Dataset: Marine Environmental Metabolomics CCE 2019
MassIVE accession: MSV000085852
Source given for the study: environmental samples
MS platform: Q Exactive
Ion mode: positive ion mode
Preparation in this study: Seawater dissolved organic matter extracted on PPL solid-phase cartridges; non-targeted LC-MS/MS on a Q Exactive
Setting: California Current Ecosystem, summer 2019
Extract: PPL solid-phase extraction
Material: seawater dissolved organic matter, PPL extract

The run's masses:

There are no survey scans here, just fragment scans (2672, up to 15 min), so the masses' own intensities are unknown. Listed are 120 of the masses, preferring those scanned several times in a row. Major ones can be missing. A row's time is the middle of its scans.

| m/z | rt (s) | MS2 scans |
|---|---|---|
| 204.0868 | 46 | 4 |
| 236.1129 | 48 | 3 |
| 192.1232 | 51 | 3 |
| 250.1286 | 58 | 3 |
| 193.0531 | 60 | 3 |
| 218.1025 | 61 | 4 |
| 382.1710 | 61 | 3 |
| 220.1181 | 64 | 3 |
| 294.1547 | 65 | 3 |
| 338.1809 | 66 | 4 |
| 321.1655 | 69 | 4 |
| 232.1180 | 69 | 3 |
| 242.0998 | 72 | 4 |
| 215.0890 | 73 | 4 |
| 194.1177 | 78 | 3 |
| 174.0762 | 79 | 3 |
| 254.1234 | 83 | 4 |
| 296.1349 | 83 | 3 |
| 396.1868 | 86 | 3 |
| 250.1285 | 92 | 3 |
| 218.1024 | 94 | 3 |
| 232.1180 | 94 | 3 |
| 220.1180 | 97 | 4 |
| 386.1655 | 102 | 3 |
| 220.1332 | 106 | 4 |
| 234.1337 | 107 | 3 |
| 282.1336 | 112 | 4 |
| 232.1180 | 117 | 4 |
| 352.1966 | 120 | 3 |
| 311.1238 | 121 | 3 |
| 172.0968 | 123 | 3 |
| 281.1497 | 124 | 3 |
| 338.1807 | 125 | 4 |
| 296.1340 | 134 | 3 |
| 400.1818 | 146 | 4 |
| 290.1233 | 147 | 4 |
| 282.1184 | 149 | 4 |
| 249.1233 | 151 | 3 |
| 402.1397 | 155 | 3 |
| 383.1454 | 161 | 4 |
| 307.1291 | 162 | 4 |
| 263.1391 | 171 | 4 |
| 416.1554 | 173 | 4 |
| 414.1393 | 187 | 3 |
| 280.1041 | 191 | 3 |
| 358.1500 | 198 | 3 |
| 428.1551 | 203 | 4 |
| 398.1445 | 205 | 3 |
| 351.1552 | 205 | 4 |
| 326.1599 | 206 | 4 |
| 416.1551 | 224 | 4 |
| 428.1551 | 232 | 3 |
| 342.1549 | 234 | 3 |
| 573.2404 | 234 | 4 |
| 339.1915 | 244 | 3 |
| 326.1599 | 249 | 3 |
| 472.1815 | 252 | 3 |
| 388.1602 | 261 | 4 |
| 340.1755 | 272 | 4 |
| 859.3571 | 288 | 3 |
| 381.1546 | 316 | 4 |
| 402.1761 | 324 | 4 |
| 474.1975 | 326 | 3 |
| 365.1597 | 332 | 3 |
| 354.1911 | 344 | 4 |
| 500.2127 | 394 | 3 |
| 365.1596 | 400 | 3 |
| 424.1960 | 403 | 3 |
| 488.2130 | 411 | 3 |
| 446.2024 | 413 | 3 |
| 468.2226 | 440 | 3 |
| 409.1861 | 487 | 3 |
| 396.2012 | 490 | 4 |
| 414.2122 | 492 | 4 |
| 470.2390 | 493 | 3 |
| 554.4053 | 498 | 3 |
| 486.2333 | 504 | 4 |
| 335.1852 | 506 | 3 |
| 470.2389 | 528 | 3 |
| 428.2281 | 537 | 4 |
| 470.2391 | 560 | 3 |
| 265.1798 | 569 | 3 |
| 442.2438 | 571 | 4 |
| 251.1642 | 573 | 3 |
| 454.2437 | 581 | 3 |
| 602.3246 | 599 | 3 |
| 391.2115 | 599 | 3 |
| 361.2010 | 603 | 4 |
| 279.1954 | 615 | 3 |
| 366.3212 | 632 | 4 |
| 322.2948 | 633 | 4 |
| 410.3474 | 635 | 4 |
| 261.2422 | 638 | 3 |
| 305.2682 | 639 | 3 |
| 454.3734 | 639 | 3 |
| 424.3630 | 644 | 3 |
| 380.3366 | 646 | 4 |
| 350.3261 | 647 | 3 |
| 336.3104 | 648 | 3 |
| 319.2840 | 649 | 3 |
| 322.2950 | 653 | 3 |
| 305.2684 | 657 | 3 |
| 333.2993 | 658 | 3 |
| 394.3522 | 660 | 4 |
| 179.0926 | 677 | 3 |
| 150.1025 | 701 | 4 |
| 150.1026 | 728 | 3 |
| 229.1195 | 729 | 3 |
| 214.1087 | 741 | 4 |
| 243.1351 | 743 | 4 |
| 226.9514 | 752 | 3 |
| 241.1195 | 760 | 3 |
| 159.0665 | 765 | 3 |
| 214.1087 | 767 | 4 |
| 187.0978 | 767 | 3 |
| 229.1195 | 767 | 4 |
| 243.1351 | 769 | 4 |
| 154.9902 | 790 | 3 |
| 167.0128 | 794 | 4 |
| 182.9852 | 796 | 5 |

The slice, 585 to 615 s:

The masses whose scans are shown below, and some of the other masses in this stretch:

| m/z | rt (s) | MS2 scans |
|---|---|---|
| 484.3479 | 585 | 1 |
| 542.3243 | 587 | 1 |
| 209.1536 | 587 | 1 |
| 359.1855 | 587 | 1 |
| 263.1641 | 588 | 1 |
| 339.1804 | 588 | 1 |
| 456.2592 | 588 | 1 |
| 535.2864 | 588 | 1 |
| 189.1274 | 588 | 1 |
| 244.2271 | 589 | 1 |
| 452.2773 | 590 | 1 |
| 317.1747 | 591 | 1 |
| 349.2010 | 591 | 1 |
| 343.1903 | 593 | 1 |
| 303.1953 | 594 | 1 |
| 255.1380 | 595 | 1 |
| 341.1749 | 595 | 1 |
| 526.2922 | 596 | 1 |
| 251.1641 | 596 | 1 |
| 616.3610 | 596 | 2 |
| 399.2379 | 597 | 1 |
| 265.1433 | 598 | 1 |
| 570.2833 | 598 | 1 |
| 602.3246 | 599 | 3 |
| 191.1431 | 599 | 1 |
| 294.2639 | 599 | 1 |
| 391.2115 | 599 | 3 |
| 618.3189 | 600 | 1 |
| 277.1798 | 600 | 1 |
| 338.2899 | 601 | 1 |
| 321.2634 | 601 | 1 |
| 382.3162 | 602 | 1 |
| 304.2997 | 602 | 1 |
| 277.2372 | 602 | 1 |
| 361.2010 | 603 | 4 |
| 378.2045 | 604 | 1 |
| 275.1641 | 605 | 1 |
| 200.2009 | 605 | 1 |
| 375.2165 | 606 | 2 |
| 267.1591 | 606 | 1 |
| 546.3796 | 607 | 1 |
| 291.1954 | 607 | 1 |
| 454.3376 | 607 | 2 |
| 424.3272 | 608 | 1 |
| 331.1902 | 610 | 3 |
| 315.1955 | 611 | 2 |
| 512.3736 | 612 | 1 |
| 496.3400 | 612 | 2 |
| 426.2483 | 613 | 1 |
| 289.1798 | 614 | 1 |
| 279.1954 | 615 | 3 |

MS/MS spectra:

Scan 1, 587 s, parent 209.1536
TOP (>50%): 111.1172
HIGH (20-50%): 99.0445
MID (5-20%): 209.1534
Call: Ion formula C13H21O2+; adduct and structure open. Estimated probability 0.98.
Fragment ions:
  99.0445 C5H7O2+
  111.1172 C8H15+ loss of C5H6O2
  209.1534 C13H21O2+ (precursor)

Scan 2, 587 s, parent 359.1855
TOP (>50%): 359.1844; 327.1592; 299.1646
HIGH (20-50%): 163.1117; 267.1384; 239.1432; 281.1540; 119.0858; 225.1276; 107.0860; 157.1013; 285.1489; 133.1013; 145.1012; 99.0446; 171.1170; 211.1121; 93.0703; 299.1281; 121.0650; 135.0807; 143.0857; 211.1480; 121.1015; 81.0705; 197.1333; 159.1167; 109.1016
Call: Ion formula C21H27O5+; adduct and structure open. Estimated probability 1.00.
Fragment ions:
  81.0705 C6H9+
  93.0703 C7H9+
  99.0446 C5H7O2+
  107.0860 C8H11+
  109.1016 C8H13+
  119.0858 C9H11+
  121.0650 C8H9O+
  121.1015 C9H13+
  133.1013 C10H13+
  135.0807 C9H11O+
  143.0857 C11H11+
  145.1012 C11H13+
  157.1013 C12H13+
  159.1167 C12H15+
  163.1117 C11H15O+
  171.1170 C13H15+
  197.1333 C15H17+
  211.1121 C15H15O+
  211.1480 C16H19+
  225.1276 C16H17O+
  239.1432 C17H19O+
  267.1384 C18H19O2+ loss of C3H8O3
  281.1540 C19H21O2+ loss of C2H6O3
  285.1489 C18H21O3+ loss of C3H6O2
  299.1281 C18H19O4+ loss of C3H8O
  299.1646 C19H23O3+ loss of C2H4O2
  327.1592 C20H23O4+ loss of CH4O
  359.1844 C21H27O5+ (precursor)

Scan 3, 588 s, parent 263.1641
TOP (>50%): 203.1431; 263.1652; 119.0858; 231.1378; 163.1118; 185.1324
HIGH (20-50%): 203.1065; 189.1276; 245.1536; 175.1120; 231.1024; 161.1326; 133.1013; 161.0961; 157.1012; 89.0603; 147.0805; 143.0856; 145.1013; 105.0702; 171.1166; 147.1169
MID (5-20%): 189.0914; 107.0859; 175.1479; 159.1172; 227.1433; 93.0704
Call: Ion formula C16H23O3+; adduct and structure open. Estimated probability 1.00.
Fragment ions:
  93.0704 C7H9+
  105.0702 C8H9+
  107.0859 C8H11+
  119.0858 C9H11+
  133.1013 C10H13+
  143.0856 C11H11+
  145.1013 C11H13+
  147.0805 C10H11O+
  147.1169 C11H15+
  157.1012 C12H13+
  159.1172 C12H15+
  161.0961 C11H13O+
  161.1326 C12H17+
  163.1118 C11H15O+
  171.1166 C13H15+ loss of C3H8O3
  175.1120 C12H15O+ loss of C4H8O2
  175.1479 C13H19+ loss of C3H4O3
  185.1324 C14H17+ loss of C2H6O3
  189.0914 C12H13O2+ loss of C4H10O
  189.1276 C13H17O+ loss of C3H6O2
  203.1065 C13H15O2+ loss of C3H8O
  203.1431 C14H19O+ loss of C2H4O2
  227.1433 C16H19O+ loss of 2 H2O
  231.1378 C15H19O2+ loss of CH4O
  245.1536 C16H21O2+ loss of H2O
  263.1652 C16H23O3+ (precursor)

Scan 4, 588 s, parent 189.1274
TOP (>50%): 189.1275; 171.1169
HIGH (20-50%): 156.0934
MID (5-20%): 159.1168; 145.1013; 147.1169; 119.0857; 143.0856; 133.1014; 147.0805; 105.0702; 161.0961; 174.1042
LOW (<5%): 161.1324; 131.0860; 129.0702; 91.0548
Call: Ion formula C13H17O+; adduct and structure open. Estimated probability 1.00.
Fragment ions:
  91.0548 C7H7+ loss of C6H10O
  105.0702 C8H9+ loss of C5H8O
  119.0857 C9H11+ loss of C4H6O
  129.0702 C10H9+ loss of C3H8O
  131.0860 C10H11+ loss of C3H6O
  133.1014 C10H13+ loss of C3H4O
  143.0856 C11H11+ loss of C2H6O
  145.1013 C11H13+ loss of C2H4O
  147.0805 C10H11O+ loss of C3H6
  147.1169 C11H15+ loss of C2H2O
  156.0934 C12H12+•
  159.1168 C12H15+ loss of CH2O
  161.0961 C11H13O+ loss of C2H4
  161.1324 C12H17+ loss of CO
  171.1169 C13H15+ loss of H2O
  189.1275 C13H17O+ (precursor)

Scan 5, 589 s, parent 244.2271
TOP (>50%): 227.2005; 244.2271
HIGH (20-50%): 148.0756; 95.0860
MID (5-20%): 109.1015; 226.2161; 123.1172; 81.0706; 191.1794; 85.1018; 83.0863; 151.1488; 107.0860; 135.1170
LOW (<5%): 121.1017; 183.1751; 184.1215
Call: Ion formula C14H30NO2+; adduct and structure open. Estimated probability 1.00. Likely class: Organonitrogen compounds.
Fragment ions:
  81.0706 C6H9+
  83.0863 C6H11+
  85.1018 C6H13+
  95.0860 C7H11+
  107.0860 C8H11+
  109.1015 C8H13+
  121.1017 C9H13+
  123.1172 C9H15+
  151.1488 C11H19+
  183.1751 C12H23O+ loss of C2H7NO
  191.1794 C14H23+ loss of 2 H2O + NH3
  227.2005 C14H27O2+ loss of NH3
  244.2271 C14H30NO2+ (precursor)

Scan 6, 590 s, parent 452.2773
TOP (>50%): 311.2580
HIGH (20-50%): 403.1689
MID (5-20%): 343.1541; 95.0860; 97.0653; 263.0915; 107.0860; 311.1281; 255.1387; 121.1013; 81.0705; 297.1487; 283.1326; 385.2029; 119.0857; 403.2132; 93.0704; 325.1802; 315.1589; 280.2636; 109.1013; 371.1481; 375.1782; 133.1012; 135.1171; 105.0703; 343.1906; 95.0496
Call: [M+H]+ of LPE 16:1, C21H42NO7P (rule-based lipid annotation). Double-bond position and branching are not determined.
Fragment ions:
  81.0705 C6H9+
  93.0704 C7H9+
  95.0496 C6H7O+
  95.0860 C7H11+
  97.0653 C6H9O+
  105.0703 C8H9+
  107.0860 C8H11+
  109.1013 C8H13+
  119.0857 C9H11+
  121.1013 C9H13+
  133.1012 C10H13+
  135.1171 C10H15+
  280.2636 C18H34NO+
  311.2580 C19H35O3+

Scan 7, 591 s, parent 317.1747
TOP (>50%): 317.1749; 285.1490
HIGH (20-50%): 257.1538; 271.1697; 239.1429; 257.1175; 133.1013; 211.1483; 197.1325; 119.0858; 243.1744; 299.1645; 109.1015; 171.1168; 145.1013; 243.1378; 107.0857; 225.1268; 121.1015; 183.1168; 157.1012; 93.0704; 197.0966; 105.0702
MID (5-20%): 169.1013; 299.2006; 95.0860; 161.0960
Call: Ion formula C19H25O4+; adduct and structure open. Estimated probability 1.00.
Fragment ions:
  93.0704 C7H9+
  95.0860 C7H11+
  105.0702 C8H9+
  107.0857 C8H11+
  109.1015 C8H13+
  119.0858 C9H11+
  121.1015 C9H13+
  133.1013 C10H13+
  145.1013 C11H13+
  157.1012 C12H13+
  161.0960 C11H13O+
  169.1013 C13H13+
  171.1168 C13H15+
  183.1168 C14H15+
  197.0966 C14H13O+
  197.1325 C15H17+
  211.1483 C16H19+
  239.1429 C17H19O+ loss of C2H6O3
  243.1378 C16H19O2+ loss of C3H6O2
  243.1744 C17H23O+ loss of C2H2O3
  257.1175 C16H17O3+ loss of C3H8O
  257.1538 C17H21O2+ loss of C2H4O2
  271.1697 C18H23O2+ loss of CH2O2
  285.1490 C18H21O3+ loss of CH4O
  299.1645 C19H23O3+ loss of H2O
  317.1749 C19H25O4+ (precursor)

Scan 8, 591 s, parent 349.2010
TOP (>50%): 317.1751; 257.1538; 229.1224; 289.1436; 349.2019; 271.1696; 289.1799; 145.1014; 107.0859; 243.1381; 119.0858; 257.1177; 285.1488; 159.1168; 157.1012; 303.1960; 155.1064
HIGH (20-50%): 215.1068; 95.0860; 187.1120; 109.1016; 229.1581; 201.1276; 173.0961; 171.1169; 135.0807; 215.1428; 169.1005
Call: Ion C20H29O5+, likely [M+H]+ of C20H28O5; structure open. Estimated probability 0.83.
Fragment ions:
  95.0860 C7H11+
  107.0859 C8H11+
  109.1016 C8H13+
  119.0858 C9H11+
  135.0807 C9H11O+
  145.1014 C11H13+
  155.1064 C9H15O2+
  157.1012 C12H13+
  159.1168 C12H15+
  171.1169 C13H15+
  173.0961 C12H13O+
  187.1120 C13H15O+
  201.1276 C14H17O+
  215.1068 C14H15O2+
  215.1428 C15H19O+
  229.1224 C15H17O2+
  243.1381 C16H19O2+
  257.1538 C17H21O2+ loss of C3H8O3
  271.1696 C18H23O2+ loss of C2H6O3
  285.1488 C18H21O3+
  289.1436 C17H21O4+ loss of C3H8O
  289.1799 C18H25O3+ loss of C2H4O2
  303.1960 C19H27O3+ loss of CH2O2
  317.1751 C19H25O4+ loss of CH4O
  349.2019 C20H29O5+ (precursor)

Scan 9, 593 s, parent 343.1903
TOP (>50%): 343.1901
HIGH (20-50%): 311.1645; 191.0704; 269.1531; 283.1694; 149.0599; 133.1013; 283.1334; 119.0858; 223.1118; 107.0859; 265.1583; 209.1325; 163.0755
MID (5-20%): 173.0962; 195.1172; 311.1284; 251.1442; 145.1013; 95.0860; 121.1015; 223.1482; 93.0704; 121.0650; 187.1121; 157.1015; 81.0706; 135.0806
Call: Ion formula C21H27O4+; adduct and structure open. Estimated probability 0.99.
Fragment ions:
  81.0706 C6H9+
  93.0704 C7H9+
  95.0860 C7H11+
  107.0859 C8H11+
  119.0858 C9H11+
  121.0650 C8H9O+
  121.1015 C9H13+
  133.1013 C10H13+
  135.0806 C9H11O+
  145.1013 C11H13+
  149.0599 C9H9O2+
  157.1015 C12H13+
  163.0755 C10H11O2+
  173.0962 C12H13O+
  187.1121 C13H15O+
  191.0704 C11H11O3+
  195.1172 C15H15+
  209.1325 C16H17+
  223.1118 C16H15O+
  223.1482 C17H19+
  251.1442 C18H19O+ loss of C3H8O3
  283.1334 C18H19O3+ loss of C3H8O
  283.1694 C19H23O2+ loss of C2H4O2
  311.1645 C20H23O3+ loss of CH4O
  343.1901 C21H27O4+ (precursor)

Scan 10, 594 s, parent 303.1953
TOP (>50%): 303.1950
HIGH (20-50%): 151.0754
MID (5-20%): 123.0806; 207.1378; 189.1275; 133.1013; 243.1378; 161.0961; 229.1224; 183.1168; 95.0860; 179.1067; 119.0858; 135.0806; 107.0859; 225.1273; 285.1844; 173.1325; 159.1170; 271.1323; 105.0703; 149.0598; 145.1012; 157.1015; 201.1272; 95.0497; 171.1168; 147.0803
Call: Ion formula C19H27O3+; adduct and structure open. Estimated probability 1.00.
Fragment ions:
  95.0497 C6H7O+
  95.0860 C7H11+
  105.0703 C8H9+
  107.0859 C8H11+
  119.0858 C9H11+
  123.0806 C8H11O+
  133.1013 C10H13+
  135.0806 C9H11O+
  145.1012 C11H13+
  147.0803 C10H11O+
  149.0598 C9H9O2+
  151.0754 C9H11O2+
  157.1015 C12H13+
  159.1170 C12H15+
  161.0961 C11H13O+
  171.1168 C13H15+
  173.1325 C13H17+
  179.1067 C11H15O2+
  183.1168 C14H15+
  189.1275 C13H17O+
  201.1272 C14H17O+
  207.1378 C13H19O2+ loss of C6H8O
  225.1273 C16H17O+
  229.1224 C15H17O2+ loss of C4H10O
  243.1378 C16H19O2+ loss of C3H8O
  303.1950 C19H27O3+ (precursor)

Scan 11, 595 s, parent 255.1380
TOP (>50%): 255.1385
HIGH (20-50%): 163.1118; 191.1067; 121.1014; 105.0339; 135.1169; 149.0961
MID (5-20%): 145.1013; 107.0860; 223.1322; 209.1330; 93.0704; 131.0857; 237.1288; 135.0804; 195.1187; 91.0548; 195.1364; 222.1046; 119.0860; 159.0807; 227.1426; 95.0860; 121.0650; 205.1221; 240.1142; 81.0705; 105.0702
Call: Ion formula C17H19O2+; adduct and structure open. Estimated probability 1.00.
Fragment ions:
  81.0705 C6H9+
  91.0548 C7H7+
  93.0704 C7H9+
  95.0860 C7H11+
  105.0339 C7H5O+
  105.0702 C8H9+
  107.0860 C8H11+
  119.0860 C9H11+
  121.0650 C8H9O+
  121.1014 C9H13+
  131.0857 C10H11+
  135.0804 C9H11O+
  135.1169 C10H15+
  145.1013 C11H13+
  149.0961 C10H13O+
  159.0807 C11H11O+ loss of C6H8O
  163.1118 C11H15O+ loss of C6H4O
  191.1067 C12H15O2+ loss of C5H4
  205.1221 C13H17O2+ loss of C4H2
  209.1330 C16H17+ loss of CH2O2
  222.1046 C16H14O+•
  227.1426 C16H19O+ loss of CO
  237.1288 C17H17O+ loss of H2O
  240.1142 C16H16O2+•
  255.1385 C17H19O2+ (precursor)

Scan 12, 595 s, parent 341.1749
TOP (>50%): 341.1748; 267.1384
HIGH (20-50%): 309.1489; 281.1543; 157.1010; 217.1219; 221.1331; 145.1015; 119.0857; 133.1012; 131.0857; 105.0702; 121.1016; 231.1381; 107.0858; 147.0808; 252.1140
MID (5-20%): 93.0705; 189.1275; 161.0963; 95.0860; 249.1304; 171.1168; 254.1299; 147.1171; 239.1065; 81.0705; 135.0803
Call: Ion formula C21H25O4+; adduct and structure open. Estimated probability 0.99.
Fragment ions:
  81.0705 C6H9+
  93.0705 C7H9+
  95.0860 C7H11+
  105.0702 C8H9+
  107.0858 C8H11+
  119.0857 C9H11+
  121.1016 C9H13+
  131.0857 C10H11+
  133.1012 C10H13+
  135.0803 C9H11O+
  145.1015 C11H13+
  147.0808 C10H11O+
  147.1171 C11H15+
  157.1010 C12H13+
  161.0963 C11H13O+
  171.1168 C13H15+
  189.1275 C13H17O+
  221.1331 C17H17+
  231.1381 C15H19O2+
  239.1065 C16H15O2+
  254.1299 C17H18O2+•
  267.1384 C18H19O2+ loss of C3H6O2
  281.1543 C19H21O2+ loss of C2H4O2
  309.1489 C20H21O3+ loss of CH4O
  341.1748 C21H25O4+ (precursor)

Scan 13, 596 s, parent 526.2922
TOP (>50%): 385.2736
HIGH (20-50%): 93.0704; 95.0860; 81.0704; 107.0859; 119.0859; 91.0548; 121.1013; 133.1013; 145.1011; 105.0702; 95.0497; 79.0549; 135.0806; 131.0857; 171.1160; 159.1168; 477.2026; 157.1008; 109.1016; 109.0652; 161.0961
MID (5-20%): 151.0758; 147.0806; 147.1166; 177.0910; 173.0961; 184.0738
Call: Best ion formula, uncertain: C27H45NO7P+. Estimated probability 0.81.
Fragment ions:
  79.0549 C6H7+
  81.0704 C6H9+
  91.0548 C7H7+
  93.0704 C7H9+
  95.0497 C6H7O+
  95.0860 C7H11+
  105.0702 C8H9+
  107.0859 C8H11+
  109.0652 C7H9O+
  109.1016 C8H13+
  119.0859 C9H11+
  121.1013 C9H13+
  131.0857 C10H11+
  133.1013 C10H13+
  135.0806 C9H11O+
  145.1011 C11H13+
  147.0806 C10H11O+
  147.1166 C11H15+
  151.0758 C9H11O2+
  157.1008 C12H13+
  159.1168 C12H15+
  161.0961 C11H13O+
  173.0961 C12H13O+
  177.0910 C11H13O2+
  184.0738 C5H15NO4P+
  385.2736 C25H37O3+

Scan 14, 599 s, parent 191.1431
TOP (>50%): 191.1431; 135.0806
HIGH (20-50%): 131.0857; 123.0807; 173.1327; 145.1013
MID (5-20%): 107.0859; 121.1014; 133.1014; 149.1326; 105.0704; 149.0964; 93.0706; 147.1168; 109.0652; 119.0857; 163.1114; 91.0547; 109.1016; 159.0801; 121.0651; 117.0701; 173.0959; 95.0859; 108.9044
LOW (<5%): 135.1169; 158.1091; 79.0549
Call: Ion formula C13H19O+; adduct and structure open. Estimated probability 1.00.
Fragment ions:
  79.0549 C6H7+
  91.0547 C7H7+
  93.0706 C7H9+ loss of C6H10O
  95.0859 C7H11+ loss of C6H8O
  105.0704 C8H9+ loss of C5H10O
  107.0859 C8H11+ loss of C5H8O
  109.0652 C7H9O+ loss of C6H10
  109.1016 C8H13+ loss of C5H6O
  117.0701 C9H9+ loss of C4H10O
  119.0857 C9H11+ loss of C4H8O
  121.0651 C8H9O+ loss of C5H10
  121.1014 C9H13+ loss of C4H6O
  123.0807 C8H11O+ loss of C5H8
  131.0857 C10H11+ loss of C3H8O
  133.1014 C10H13+ loss of C3H6O
  135.0806 C9H11O+ loss of C4H8
  135.1169 C10H15+ loss of C3H4O
  145.1013 C11H13+ loss of C2H6O
  147.1168 C11H15+ loss of C2H4O
  149.0964 C10H13O+ loss of C3H6
  149.1326 C11H17+ loss of C2H2O
  163.1114 C11H15O+ loss of C2H4
  173.1327 C13H17+ loss of H2O
  191.1431 C13H19O+ (precursor)

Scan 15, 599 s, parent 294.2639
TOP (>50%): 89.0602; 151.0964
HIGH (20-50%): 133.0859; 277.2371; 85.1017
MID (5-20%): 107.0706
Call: Ion C15H36NO4+, likely [M+NH4]+ of C15H32O4; structure open. Estimated probability 0.99. Likely class: Organooxygen compounds.
Fragment ions:
  85.1017 C6H13+
  107.0706 C4H11O3+
  151.0964 C6H15O4+
  277.2371 C15H33O4+ loss of NH3
Chance of each structure for C15H32O4 [M+NH4]+:
  45% 2-[2-(2-nonoxyethoxy)ethoxy]ethanol, CCCCCCCCCOCCOCCOCCO
  4% 2-[2-[2-(7-methyloctoxy)ethoxy]ethoxy]ethanol, CC(C)CCCCCCOCCOCCOCCO
  51% none of these

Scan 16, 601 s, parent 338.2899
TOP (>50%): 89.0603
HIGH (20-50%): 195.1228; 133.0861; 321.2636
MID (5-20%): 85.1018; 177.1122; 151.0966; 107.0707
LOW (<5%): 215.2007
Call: Ion C17H40NO5+, likely [M+NH4]+ of C17H36O5; structure open. Estimated probability 1.00. Likely class: Organooxygen compounds.
Fragment ions:
  85.1018 C6H13+
  107.0707 C4H11O3+
  151.0966 C6H15O4+
  195.1228 C8H19O5+
  321.2636 C17H37O5+ loss of NH3
Chance of each structure for C17H36O5 [M+NH4]+:
  34% 2-[2-[2-(2-nonoxyethoxy)ethoxy]ethoxy]ethanol, CCCCCCCCCOCCOCCOCCOCCO
  6% 2-[2-[2-[2-(7-methyloctoxy)ethoxy]ethoxy]ethoxy]ethanol, CC(C)CCCCCCOCCOCCOCCOCCO
  60% none of these

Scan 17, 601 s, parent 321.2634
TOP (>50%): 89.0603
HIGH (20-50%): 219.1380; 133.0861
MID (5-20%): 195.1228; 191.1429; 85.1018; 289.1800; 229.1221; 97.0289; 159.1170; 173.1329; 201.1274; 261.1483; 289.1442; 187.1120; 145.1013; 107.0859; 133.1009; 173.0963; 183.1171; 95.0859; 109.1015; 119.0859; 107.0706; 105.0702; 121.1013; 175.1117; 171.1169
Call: Appears at about the same time as scan 16, and together they fit one molecule, C17H36O5, as [M+NH4]+ there and [M+H]+ here. Tentatively 2-[2-[2-(2-nonoxyethoxy)ethoxy]ethoxy]ethanol, CCCCCCCCCOCCOCCOCCOCCO or a related isomer (C17H36O5, [M+H]+). Estimated probability 0.50.
Fragment ions:
  85.1018 C6H13+
  95.0859 C7H11+
  97.0289 C5H5O2+
  105.0702 C8H9+
  107.0706 C4H11O3+
  107.0859 C8H11+
  109.1015 C8H13+
  119.0859 C9H11+
  121.1013 C9H13+
  133.1009 C10H13+
  145.1013 C11H13+
  159.1170 C12H15+
  173.1329 C13H17+
  195.1228 C8H19O5+
Chance of each structure for C17H36O5 [M+H]+:
  27% 2-[2-[2-(2-nonoxyethoxy)ethoxy]ethoxy]ethanol, CCCCCCCCCOCCOCCOCCOCCO
  73% none of these

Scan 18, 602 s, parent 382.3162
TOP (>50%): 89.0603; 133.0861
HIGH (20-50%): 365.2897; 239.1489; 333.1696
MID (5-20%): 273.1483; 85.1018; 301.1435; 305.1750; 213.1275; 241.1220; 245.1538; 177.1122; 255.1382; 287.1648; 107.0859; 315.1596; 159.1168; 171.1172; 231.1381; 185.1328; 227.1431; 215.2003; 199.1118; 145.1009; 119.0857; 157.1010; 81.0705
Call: Ion C19H44NO6+, likely [M+NH4]+ of C19H40O6; structure open. Estimated probability 0.99. Likely class: Organooxygen compounds.
Fragment ions:
  81.0705 C6H9+
  85.1018 C6H13+
  89.0603 C4H9O2+
  107.0859 C8H11+
  119.0857 C9H11+
  133.0861 C6H13O3+
  145.1009 C11H13+
  157.1010 C12H13+
  159.1168 C12H15+
  171.1172 C13H15+
  177.1122 C8H17O4+
  185.1328 C14H17+
  239.1489 C10H23O6+
  365.2897 C19H41O6+ loss of NH3
Chance of each structure for C19H40O6 [M+NH4]+:
  18% 3,6,9,12,15-Pentaoxatetracosan-1-ol, CCCCCCCCCOCCOCCOCCOCCOCCO
  82% none of these

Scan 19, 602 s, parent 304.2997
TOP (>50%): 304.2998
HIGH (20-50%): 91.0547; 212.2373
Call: Ion formula C21H38N+; adduct and structure open. Estimated probability 1.00.
Fragment ions:
  91.0547 C7H7+
  212.2373 C14H30N+ loss of C7H8
  304.2998 C21H38N+ (precursor)

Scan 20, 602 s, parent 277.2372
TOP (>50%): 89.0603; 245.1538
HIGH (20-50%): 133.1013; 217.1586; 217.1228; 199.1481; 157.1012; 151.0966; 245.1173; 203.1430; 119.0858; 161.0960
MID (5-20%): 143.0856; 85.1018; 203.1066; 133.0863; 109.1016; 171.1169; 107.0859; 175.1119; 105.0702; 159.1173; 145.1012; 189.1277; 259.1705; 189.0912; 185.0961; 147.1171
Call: Elutes with scan 15, and together they fit one molecule, C15H32O4, as [M+NH4]+ there and [M+H]+ here. Tentatively 2-[2-(2-nonoxyethoxy)ethoxy]ethanol, CCCCCCCCCOCCOCCOCCO or a related isomer (C15H32O4, [M+H]+).

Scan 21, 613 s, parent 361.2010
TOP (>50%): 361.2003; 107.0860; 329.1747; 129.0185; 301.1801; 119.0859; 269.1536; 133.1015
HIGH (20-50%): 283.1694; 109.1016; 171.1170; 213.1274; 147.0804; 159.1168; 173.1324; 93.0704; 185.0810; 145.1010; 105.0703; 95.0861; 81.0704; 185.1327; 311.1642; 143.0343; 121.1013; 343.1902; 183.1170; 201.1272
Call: Ion formula C21H29O5+; adduct and structure open. Estimated probability 1.00.
Fragment ions:
  81.0704 C6H9+
  93.0704 C7H9+
  95.0861 C7H11+
  105.0703 C8H9+
  107.0860 C8H11+
  109.1016 C8H13+
  119.0859 C9H11+
  121.1013 C9H13+
  129.0185 C5H5O4+
  133.1015 C10H13+
  143.0343 C6H7O4+
  145.1010 C11H13+
  147.0804 C10H11O+
  159.1168 C12H15+
  171.1170 C13H15+
  173.1324 C13H17+
  183.1170 C14H15+
  185.0810 C9H13O4+
  185.1327 C14H17+
  201.1272 C14H17O+
  213.1274 C15H17O+
  269.1536 C18H21O2+ loss of C3H8O3
  283.1694 C19H23O2+ loss of C2H6O3
  301.1801 C19H25O3+ loss of C2H4O2
  311.1642 C20H23O3+
  329.1747 C20H25O4+ loss of CH4O
  343.1902 C21H27O4+ loss of H2O
  361.2003 C21H29O5+ (precursor)

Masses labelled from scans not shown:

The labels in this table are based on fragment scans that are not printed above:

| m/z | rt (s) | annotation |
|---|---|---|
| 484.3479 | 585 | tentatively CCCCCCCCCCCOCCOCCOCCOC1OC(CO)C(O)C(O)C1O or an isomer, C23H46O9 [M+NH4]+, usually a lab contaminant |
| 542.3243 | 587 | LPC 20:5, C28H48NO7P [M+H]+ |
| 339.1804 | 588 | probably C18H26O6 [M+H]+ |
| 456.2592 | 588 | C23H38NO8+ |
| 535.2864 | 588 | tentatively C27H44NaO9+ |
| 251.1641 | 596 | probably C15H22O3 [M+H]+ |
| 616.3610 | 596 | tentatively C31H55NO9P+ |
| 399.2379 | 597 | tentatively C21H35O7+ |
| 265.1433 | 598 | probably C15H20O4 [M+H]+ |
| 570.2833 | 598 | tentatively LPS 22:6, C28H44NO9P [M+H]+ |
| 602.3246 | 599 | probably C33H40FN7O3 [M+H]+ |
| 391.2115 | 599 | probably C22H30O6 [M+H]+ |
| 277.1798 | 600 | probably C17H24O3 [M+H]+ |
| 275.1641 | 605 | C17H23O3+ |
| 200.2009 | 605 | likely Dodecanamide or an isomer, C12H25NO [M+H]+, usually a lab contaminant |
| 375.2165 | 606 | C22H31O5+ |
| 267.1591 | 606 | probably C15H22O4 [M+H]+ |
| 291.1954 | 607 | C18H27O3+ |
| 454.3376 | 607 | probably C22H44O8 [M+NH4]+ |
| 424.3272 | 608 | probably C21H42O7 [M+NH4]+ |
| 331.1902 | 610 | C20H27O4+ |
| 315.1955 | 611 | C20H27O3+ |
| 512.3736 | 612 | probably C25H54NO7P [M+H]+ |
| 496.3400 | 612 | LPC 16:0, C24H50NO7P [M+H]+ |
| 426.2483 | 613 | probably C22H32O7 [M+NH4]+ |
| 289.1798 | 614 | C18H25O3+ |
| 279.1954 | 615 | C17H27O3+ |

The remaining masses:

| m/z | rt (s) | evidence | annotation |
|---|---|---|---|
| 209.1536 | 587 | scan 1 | C13H21O2+ |
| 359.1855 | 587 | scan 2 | C21H27O5+ |
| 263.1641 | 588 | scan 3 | C16H23O3+ |
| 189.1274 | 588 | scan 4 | C13H17O+ |
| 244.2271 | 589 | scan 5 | C14H30NO2+ |
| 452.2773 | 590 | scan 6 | LPE 16:1, C21H42NO7P [M+H]+ |
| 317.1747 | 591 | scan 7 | C19H25O4+ |
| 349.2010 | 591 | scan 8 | probably C20H28O5 [M+H]+ |
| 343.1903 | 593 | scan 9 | C21H27O4+ |
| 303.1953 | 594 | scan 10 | C19H27O3+ |
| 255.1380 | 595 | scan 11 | C17H19O2+ |
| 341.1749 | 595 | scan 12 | C21H25O4+ |
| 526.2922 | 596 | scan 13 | tentatively C27H45NO7P+ |
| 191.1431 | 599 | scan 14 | C13H19O+ |
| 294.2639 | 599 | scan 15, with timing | probably [M+NH4]+ of the molecule that gives 277.2372 (tentatively 2-[2-(2-nonoxyethoxy)ethoxy]ethanol or an isomer), usually a lab contaminant |
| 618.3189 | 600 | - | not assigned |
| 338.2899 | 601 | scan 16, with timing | probably [M+NH4]+ of the molecule that gives 321.2634 (C17H36O5), usually a lab contaminant |
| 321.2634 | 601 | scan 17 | tentatively 2-[2-[2-(2-nonoxyethoxy)ethoxy]ethoxy]ethanol or an isomer, C17H36O5 [M+H]+, usually a lab contaminant |
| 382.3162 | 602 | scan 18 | probably C19H40O6 [M+NH4]+ |
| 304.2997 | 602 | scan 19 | C21H38N+ |
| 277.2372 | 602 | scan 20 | tentatively 2-[2-(2-nonoxyethoxy)ethoxy]ethanol or an isomer, C15H32O4 [M+H]+, usually a lab contaminant |
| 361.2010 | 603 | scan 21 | C21H29O5+ |
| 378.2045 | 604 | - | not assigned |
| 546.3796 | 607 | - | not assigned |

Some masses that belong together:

- At 601 s, 2 masses probably come from one molecule, tentatively 2-[2-[2-(2-nonoxyethoxy)ethoxy]ethoxy]ethanol or an isomer (C17H36O5), usually a lab contaminant: 321.2634 [M+H]+ and 338.2899 [M+NH4]+.
- At 602 s, 2 masses probably come from one molecule, tentatively 2-[2-(2-nonoxyethoxy)ethoxy]ethanol or an isomer (C15H32O4), usually a lab contaminant: 277.2372 [M+H]+ and 294.2639 [M+NH4]+.